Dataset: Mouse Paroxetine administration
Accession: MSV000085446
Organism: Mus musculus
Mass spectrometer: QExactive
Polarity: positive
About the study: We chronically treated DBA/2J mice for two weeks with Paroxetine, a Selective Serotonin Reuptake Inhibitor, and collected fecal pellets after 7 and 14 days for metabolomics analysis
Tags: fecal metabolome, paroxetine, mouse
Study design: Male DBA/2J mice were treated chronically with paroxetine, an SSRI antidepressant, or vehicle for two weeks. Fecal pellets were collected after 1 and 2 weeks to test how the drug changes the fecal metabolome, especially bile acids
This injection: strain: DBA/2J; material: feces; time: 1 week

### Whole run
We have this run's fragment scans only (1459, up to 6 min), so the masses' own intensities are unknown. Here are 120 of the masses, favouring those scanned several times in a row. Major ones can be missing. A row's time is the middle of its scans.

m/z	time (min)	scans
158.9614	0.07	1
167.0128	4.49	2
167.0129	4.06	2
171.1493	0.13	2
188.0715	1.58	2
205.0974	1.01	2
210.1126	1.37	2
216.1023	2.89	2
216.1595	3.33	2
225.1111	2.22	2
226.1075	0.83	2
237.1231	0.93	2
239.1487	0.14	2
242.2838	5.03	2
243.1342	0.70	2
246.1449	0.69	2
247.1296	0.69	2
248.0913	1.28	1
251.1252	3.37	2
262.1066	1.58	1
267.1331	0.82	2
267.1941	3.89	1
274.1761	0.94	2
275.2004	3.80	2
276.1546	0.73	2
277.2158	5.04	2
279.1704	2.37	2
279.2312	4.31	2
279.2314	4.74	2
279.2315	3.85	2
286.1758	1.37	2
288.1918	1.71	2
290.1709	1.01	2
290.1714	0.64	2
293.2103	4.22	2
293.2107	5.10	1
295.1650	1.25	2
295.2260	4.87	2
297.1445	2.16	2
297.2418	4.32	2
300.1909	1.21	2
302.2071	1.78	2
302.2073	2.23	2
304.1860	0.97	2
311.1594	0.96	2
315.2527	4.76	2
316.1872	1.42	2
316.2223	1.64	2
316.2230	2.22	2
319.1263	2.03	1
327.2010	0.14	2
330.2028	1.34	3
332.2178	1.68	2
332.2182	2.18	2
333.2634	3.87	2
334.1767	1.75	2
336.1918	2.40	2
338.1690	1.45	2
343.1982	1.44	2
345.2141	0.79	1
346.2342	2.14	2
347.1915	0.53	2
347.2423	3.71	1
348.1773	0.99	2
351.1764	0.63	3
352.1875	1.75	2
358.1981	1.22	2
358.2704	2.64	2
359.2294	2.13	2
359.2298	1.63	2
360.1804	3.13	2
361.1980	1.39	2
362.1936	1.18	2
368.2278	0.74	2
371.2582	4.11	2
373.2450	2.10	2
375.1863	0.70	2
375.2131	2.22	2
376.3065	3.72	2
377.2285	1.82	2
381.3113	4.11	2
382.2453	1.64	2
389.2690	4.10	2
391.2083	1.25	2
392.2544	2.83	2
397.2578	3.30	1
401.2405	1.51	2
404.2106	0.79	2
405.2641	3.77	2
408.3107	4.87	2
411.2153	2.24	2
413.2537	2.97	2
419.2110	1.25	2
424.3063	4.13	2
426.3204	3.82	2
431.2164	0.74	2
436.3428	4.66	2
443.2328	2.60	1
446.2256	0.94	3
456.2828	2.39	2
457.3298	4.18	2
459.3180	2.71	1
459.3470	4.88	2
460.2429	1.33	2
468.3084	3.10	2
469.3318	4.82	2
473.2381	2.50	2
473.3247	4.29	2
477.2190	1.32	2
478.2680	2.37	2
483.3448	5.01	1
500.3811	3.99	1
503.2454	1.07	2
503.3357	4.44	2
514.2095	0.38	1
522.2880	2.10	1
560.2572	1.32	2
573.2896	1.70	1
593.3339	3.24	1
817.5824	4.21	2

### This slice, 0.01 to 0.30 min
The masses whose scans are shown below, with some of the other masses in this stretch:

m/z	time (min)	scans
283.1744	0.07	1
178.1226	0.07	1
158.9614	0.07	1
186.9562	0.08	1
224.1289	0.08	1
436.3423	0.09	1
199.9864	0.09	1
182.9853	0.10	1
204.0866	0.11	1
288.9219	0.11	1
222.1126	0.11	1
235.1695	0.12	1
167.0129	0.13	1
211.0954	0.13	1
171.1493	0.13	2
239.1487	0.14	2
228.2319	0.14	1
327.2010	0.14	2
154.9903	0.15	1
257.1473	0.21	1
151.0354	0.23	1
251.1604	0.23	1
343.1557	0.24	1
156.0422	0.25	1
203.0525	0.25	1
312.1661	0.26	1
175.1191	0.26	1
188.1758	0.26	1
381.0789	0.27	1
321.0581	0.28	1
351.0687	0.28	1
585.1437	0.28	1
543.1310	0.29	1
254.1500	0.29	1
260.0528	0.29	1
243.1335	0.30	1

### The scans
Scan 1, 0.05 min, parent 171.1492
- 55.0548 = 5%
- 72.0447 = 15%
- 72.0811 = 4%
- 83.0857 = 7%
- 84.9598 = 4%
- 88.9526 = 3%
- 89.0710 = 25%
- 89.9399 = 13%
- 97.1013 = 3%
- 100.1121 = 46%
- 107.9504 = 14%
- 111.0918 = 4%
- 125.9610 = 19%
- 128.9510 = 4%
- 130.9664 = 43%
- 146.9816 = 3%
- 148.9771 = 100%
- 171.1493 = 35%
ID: Tentative composition C9H19N2O+. Much of the strong signal is not assigned to this ion.

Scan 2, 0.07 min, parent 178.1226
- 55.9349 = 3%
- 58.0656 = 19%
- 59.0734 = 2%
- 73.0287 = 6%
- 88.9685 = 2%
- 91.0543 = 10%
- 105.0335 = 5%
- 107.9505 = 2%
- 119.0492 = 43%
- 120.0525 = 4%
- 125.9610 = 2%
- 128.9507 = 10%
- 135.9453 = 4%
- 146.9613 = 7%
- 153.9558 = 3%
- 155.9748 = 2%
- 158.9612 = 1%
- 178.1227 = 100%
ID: Tentatively trimethyl(phenacyl)azanium, C[N+](C)(C)CC(=O)c1ccccc1 or a related isomer (C11H16NO, [M]+). Confidence 0.51.
Annotated peaks: 178.1227: C11H16NO+ precursor | 119.0492: C8H7O+ (loss of C3H9N) | 105.0335: C7H5O+ (loss of C4H11N) | 91.0543: C7H7+ (loss of C4H9NO) | 58.0656: C3H8N+
Chance of each structure for C11H16NO [M]+: trimethyl(phenacyl)azanium, C[N+](C)(C)CC(=O)c1ccccc1 0.45 | something else 0.55

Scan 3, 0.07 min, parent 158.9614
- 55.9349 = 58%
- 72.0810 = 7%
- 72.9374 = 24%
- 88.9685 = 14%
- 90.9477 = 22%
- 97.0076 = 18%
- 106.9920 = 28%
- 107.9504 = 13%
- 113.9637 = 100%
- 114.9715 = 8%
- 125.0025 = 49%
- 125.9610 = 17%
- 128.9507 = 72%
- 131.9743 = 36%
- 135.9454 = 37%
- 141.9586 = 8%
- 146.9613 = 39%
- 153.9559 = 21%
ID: Reads as salt cluster ion. Confidence 0.80.

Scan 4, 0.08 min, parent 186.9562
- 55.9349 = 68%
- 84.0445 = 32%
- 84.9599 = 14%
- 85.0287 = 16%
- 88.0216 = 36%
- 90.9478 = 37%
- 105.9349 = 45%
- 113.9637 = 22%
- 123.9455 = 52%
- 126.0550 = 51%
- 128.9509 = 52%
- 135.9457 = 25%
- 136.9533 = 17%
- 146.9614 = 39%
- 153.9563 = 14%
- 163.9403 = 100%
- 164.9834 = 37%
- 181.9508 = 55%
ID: Reads as inorganic or metal-containing ion. Confidence 0.80.

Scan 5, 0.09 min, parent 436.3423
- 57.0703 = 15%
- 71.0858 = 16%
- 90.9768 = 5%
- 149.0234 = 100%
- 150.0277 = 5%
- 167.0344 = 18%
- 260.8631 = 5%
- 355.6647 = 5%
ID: Likely formula C26H42O4 ([M+NH4]+, ion C26H46NO4+). Confidence 0.92. Likely class: Benzene and substituted derivatives.
Annotated peaks: 167.0344: C8H7O4+ | 149.0234: C8H5O3+ | 71.0858: C5H11+ | 57.0703: C4H9+
Chance of each structure for C26H42O4 [M+NH4]+: Dinonyl phthalate, CCCCCCCCCOC(=O)c1ccccc1C(=O)OCCCCCCCCC 0.11 | Octyl decyl phthalate, CCCCCCCCCCOC(=O)c1ccccc1C(=O)OCCCCCCCC 0.05 | 1-O-heptyl 2-O-undecyl benzene-1,2-dicarboxylate, CCCCCCCCCCCOC(=O)c1ccccc1C(=O)OCCCCCCC 0.04 | bis(2-ethylheptyl) benzene-1,2-dicarboxylate, CCCCCC(CC)COC(=O)c1ccccc1C(=O)OCC(CC)CCCCC 0.03 | something else 0.77

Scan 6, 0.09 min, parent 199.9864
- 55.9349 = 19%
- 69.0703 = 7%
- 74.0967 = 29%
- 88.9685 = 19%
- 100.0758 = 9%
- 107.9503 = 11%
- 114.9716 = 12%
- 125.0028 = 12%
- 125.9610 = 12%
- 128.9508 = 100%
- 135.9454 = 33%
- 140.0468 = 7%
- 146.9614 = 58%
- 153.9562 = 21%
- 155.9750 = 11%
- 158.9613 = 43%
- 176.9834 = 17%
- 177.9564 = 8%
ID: Reads as inorganic or metal-containing ion. Confidence 0.80.

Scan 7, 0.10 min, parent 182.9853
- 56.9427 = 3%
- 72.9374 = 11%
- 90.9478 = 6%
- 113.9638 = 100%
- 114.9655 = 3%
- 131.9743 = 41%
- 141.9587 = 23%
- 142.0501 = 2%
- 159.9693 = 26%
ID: Reads as inorganic or metal-containing ion. Confidence 0.80.

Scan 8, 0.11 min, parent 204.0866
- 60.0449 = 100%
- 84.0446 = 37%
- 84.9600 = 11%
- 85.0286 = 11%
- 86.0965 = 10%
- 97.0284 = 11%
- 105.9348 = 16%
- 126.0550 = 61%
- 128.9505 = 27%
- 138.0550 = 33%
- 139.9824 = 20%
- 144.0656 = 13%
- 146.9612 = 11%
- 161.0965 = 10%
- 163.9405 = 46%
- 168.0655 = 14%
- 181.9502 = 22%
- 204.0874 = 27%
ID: Tentatively N-acetylglucosamine, CC(=O)NC1C(O)OC(CO)C(O)C1O or a related isomer (C8H15NO6, [M+H-H2O]+). Confidence 0.53.
Annotated peaks: 204.0874: C8H14NO5+ precursor | 168.0655: C8H10NO3+ (loss of 2 H2O) | 144.0656: C6H10NO3+ (loss of C2H4O2) | 138.0550: C7H8NO2+ | 126.0550: C6H8NO2+ (loss of C2H6O3) | 97.0284: C5H5O2+ | 86.0965: C5H12N+ | 85.0286: C4H5O2+ | 84.0446: C4H6NO+ | 60.0449: C2H6NO+
Chance of each structure: N-acetylglucosamine, CC(=O)NC1C(O)OC(CO)C(O)C1O as [M+H-H2O]+ 0.20 | N-Acetyl-glucopyranosylamine, CC(=O)NC1OC(CO)C(O)C(O)C1O as [M+H-H2O]+ 0.08 | CC1=NC2C(O1)OC(CO)C(O)C2O as [M+H]+ 0.06 | N-Acetyl-D-Mannosamine, CC(=O)NC(C=O)C(O)C(O)C(O)CO as [M+H-H2O]+ 0.04 | something else 0.62

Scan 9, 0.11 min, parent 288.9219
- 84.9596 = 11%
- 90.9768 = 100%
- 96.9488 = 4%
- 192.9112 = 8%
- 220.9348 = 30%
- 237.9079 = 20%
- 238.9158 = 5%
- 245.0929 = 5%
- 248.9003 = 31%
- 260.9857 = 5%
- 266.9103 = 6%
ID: Reads as inorganic or metal-containing ion. Confidence 0.80.

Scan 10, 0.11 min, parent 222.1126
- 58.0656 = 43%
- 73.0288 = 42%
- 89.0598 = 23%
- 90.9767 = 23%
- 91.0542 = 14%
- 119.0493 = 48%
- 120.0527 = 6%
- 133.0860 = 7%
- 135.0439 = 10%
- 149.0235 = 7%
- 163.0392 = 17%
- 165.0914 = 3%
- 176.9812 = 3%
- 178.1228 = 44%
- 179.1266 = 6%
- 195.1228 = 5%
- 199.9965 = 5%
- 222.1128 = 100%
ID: Tentative composition C12H16NO3+. Confidence 0.61.
Annotated peaks: 222.1128: C12H16NO3+ precursor | 178.1228: C11H16NO+ (loss of CO2) | 165.0914: C10H13O2+ (loss of C2H3NO) | 163.0392: C9H7O3+ (loss of C3H9N) | 149.0235: C8H5O3+ (loss of C4H11N) | 135.0439: C8H7O2+ (loss of C4H9NO) | 119.0493: C8H7O+ | 91.0542: C7H7+ | 73.0288: C3H5O2+ | 58.0656: C3H8N+

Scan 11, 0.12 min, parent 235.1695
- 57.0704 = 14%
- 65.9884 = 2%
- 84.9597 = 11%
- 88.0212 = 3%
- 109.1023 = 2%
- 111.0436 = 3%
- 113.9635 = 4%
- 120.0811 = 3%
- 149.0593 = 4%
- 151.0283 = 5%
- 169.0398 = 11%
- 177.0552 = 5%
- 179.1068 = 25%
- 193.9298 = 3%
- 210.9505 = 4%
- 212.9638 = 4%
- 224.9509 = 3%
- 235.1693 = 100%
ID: Losses from the precursor: C4H8 to 179.1068. Low-mass fragments fit 57.0704 C4H9+.

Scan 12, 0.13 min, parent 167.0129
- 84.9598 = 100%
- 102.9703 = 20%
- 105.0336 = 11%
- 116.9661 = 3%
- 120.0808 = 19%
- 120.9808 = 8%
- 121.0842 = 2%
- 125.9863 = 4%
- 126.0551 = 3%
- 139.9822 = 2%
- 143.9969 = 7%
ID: Reads as inorganic or metal-containing ion. Confidence 0.80.

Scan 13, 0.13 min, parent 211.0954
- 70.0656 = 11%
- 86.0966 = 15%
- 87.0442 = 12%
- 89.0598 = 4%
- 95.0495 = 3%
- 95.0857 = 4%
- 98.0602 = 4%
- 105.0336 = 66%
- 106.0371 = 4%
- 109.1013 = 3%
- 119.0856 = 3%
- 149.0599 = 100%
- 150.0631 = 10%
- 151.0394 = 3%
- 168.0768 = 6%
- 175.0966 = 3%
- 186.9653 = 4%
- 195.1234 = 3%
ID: Low-mass fragments fit 87.0442 C4H7O2+, 70.0656 C4H8N+.

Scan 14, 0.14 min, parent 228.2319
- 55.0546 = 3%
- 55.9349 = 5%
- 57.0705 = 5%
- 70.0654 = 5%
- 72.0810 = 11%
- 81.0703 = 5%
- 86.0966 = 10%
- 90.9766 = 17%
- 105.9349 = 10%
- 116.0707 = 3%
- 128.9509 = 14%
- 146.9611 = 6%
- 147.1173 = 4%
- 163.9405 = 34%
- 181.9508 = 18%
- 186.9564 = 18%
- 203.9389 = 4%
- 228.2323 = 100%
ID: Reads as inorganic or metal-containing ion. Confidence 0.80.

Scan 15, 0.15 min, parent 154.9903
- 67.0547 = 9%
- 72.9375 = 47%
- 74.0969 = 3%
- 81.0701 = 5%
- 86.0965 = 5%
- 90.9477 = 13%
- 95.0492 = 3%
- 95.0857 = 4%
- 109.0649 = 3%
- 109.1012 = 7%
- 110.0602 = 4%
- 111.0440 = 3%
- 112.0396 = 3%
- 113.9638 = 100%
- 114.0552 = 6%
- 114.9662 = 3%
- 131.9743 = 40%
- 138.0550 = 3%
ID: Reads as inorganic or metal-containing ion. Confidence 0.80.

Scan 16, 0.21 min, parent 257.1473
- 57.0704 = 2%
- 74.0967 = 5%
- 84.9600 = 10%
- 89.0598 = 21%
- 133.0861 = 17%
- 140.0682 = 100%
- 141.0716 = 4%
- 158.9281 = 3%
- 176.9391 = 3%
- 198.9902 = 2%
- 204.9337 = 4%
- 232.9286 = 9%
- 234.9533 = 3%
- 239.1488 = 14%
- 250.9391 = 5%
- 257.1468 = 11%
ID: Ion formula C10H22N2NaO4+; adduct and structure open. Confidence 0.96.
Annotated peaks: 257.1468: C10H22N2NaO4+ precursor | 140.0682: C5H11NNaO2+ | 133.0861: C6H13O3+ | 89.0598: C4H9O2+ | 74.0967: C4H12N+

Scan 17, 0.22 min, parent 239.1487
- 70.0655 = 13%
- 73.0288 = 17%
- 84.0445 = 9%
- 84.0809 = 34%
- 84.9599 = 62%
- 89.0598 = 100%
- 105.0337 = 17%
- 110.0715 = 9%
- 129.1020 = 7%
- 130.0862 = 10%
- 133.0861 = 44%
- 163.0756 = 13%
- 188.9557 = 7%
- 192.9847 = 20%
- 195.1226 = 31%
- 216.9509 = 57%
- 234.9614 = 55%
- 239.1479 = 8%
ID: Low-mass fragments fit 89.0598 C4H9O2+, 84.0809 C5H10N+, 84.0445 C4H6NO+, 70.0655 C4H8N+. Commonly read as 89.0598 (polyethylene glycol unit), 84.0809 (lysine or pipecolate immonium), though other structures fit.

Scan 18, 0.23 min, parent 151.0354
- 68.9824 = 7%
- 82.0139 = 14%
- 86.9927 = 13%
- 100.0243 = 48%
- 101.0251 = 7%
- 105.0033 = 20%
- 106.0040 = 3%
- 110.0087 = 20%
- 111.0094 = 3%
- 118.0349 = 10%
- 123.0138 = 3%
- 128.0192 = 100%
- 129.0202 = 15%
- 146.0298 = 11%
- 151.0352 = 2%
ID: Reads as magnesium adduct ion (MgC5H7N2O2+). Confidence 0.79.

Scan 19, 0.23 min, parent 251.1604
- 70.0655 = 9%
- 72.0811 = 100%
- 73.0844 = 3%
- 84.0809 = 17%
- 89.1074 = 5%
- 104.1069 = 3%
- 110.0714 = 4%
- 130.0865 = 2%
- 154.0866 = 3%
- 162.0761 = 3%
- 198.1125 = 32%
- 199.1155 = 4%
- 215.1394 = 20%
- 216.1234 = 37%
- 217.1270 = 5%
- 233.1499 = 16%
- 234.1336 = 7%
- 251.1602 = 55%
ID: Likely formula C10H22N2O5 ([M+H]+, ion C10H23N2O5+). Confidence 0.99. Likely class: Organooxygen compounds.
Annotated peaks: 251.1602: C10H23N2O5+ precursor | 234.1336: C10H20NO5+ (loss of NH3) | 233.1499: C10H21N2O4+ (loss of H2O) | 216.1234: C10H18NO4+ (loss of H2O + NH3) | 215.1394: C10H19N2O3+ (loss of 2 H2O) | 198.1125: C10H16NO3+ (loss of 2 H2O + NH3) | 89.1074: C4H13N2+ | 84.0809: C5H10N+ | 72.0811: C4H10N+ | 70.0655: C4H8N+
Chance of each structure for C10H22N2O5 [M+H]+: NCCCCNCC(=O)C(O)C(O)C(O)CO (in silico) 0.05 | NCCCCNC1C(O)OC(CO)C(O)C1O (in silico) 0.04 | NCCCCNCC1(O)OC(CO)C(O)C1O (in silico) 0.04 | NCCCCNC(C=O)C(O)C(O)C(O)CO (in silico) 0.03 | something else 0.84

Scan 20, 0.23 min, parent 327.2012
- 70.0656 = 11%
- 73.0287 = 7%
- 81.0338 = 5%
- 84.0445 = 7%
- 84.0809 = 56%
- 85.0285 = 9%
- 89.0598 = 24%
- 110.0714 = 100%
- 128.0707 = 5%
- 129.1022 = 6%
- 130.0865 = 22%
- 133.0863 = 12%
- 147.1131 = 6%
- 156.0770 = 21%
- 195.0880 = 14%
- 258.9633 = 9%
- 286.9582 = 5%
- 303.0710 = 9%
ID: Low-mass fragments fit 147.1131 C6H15N2O2+, 133.0863 C6H13O3+, 130.0865 C6H12NO2+, 89.0598 C4H9O2+, 85.0285 C4H5O2+, 84.0809 C5H10N+, 84.0445 C4H6NO+, 81.0338 C5H5O+, 73.0287 C3H5O2+, 70.0656 C4H8N+. Commonly read as 89.0598 (polyethylene glycol unit), 84.0809 (lysine or pipecolate immonium), though other structures fit.

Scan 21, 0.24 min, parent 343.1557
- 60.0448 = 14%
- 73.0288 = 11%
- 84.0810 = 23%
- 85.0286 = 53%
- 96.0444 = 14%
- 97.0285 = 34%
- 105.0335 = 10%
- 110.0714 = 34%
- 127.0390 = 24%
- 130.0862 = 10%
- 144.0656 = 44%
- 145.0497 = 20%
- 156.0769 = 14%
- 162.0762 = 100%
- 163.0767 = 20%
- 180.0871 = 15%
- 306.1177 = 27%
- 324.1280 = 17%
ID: Low-mass fragments fit 85.0286 C4H5O2+, 84.0810 C5H10N+, 73.0288 C3H5O2+, 60.0448 C2H6NO+. Commonly read as 84.0810 (lysine or pipecolate immonium), though other structures fit.

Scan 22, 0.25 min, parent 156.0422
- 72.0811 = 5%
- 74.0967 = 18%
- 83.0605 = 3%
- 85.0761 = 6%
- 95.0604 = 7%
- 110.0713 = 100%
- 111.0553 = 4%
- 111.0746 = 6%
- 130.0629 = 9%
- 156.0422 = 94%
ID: Low-mass fragments fit 72.0811 C4H10N+.

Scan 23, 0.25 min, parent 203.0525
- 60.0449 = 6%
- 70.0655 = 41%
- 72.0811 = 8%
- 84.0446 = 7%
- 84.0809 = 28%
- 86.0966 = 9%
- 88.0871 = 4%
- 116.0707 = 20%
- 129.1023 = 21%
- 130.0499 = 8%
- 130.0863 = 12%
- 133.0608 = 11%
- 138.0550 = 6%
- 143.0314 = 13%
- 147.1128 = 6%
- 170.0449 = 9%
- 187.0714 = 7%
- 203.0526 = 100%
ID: Losses from the precursor: C2H4O2 to 143.0314. Low-mass fragments fit 130.0499 C5H8NO3+, 84.0446 C4H6NO+, 60.0449 C2H6NO+. Commonly read as 84.0446 (glutamate or glutamine fragment), though other structures fit.

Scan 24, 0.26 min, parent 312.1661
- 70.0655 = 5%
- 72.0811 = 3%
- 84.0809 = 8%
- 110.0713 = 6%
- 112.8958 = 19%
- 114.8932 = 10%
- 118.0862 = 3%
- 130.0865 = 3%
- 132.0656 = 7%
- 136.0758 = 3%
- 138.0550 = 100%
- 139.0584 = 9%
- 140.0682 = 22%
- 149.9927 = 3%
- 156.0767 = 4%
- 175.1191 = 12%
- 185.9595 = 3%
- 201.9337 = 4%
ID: Low-mass fragments fit 132.0656 C5H10NO3+, 84.0809 C5H10N+, 70.0655 C4H8N+.

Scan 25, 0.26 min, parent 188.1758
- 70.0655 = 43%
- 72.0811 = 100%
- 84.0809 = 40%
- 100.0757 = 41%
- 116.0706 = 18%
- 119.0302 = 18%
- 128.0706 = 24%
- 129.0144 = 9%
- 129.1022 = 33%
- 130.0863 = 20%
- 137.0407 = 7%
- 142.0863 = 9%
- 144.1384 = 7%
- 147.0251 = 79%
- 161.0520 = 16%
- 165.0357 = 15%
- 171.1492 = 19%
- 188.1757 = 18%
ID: [M+H]+ of C9H21N3O; best candidate, uncertain: N1-Acetylspermidine, CC(=O)NCCCNCCCCN. Confidence 0.54.
Annotated peaks: 188.1757: C9H22N3O+ precursor | 171.1492: C9H19N2O+ (loss of NH3) | 144.1384: C8H18NO+ (loss of CH4N2) | 129.1022: C6H13N2O+ (loss of C3H9N) | 100.0757: C5H10NO+ (loss of C4H12N2) | 84.0809: C5H10N+ | 72.0811: C4H10N+ | 70.0655: C4H8N+
Chance of each structure for C9H21N3O [M+H]+: N1-Acetylspermidine, CC(=O)NCCCNCCCCN 0.54 | something else 0.46

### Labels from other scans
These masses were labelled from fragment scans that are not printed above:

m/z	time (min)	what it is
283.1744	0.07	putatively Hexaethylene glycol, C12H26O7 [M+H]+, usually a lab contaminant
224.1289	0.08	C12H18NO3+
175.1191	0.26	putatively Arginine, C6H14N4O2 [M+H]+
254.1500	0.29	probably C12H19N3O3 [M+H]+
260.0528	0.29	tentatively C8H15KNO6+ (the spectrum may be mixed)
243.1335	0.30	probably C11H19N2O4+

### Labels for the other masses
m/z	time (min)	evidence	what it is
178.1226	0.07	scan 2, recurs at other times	tentatively trimethyl(phenacyl)azanium or an isomer, C11H16NO [M]+ (perhaps background, or a peak's tail)
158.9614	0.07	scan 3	probably a salt cluster ion
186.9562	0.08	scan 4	probably an inorganic or metal-containing ion
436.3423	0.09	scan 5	probably C26H42O4 [M+NH4]+
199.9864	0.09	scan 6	probably an inorganic or metal-containing ion
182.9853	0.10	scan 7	probably an inorganic or metal-containing ion
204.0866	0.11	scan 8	tentatively N-acetylglucosamine or an isomer, C8H15NO6 [M+H-H2O]+
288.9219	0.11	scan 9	probably an inorganic or metal-containing ion
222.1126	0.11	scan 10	tentatively C12H16NO3+
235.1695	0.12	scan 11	unknown
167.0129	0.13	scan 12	probably an inorganic or metal-containing ion
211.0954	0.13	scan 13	unknown
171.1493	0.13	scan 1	tentatively C9H19N2O+ (the spectrum may be mixed)
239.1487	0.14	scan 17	unknown
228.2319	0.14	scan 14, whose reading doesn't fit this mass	unknown
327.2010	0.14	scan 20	unknown
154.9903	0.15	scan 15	probably an inorganic or metal-containing ion
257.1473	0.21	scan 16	C10H22N2NaO4+
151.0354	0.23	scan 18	probably a magnesium adduct ion
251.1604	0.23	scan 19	probably C10H22N2O5 [M+H]+
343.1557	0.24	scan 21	unknown
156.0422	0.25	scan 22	unknown
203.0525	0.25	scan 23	unknown
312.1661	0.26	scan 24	unknown
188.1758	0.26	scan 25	tentatively N1-Acetylspermidine, C9H21N3O [M+H]+
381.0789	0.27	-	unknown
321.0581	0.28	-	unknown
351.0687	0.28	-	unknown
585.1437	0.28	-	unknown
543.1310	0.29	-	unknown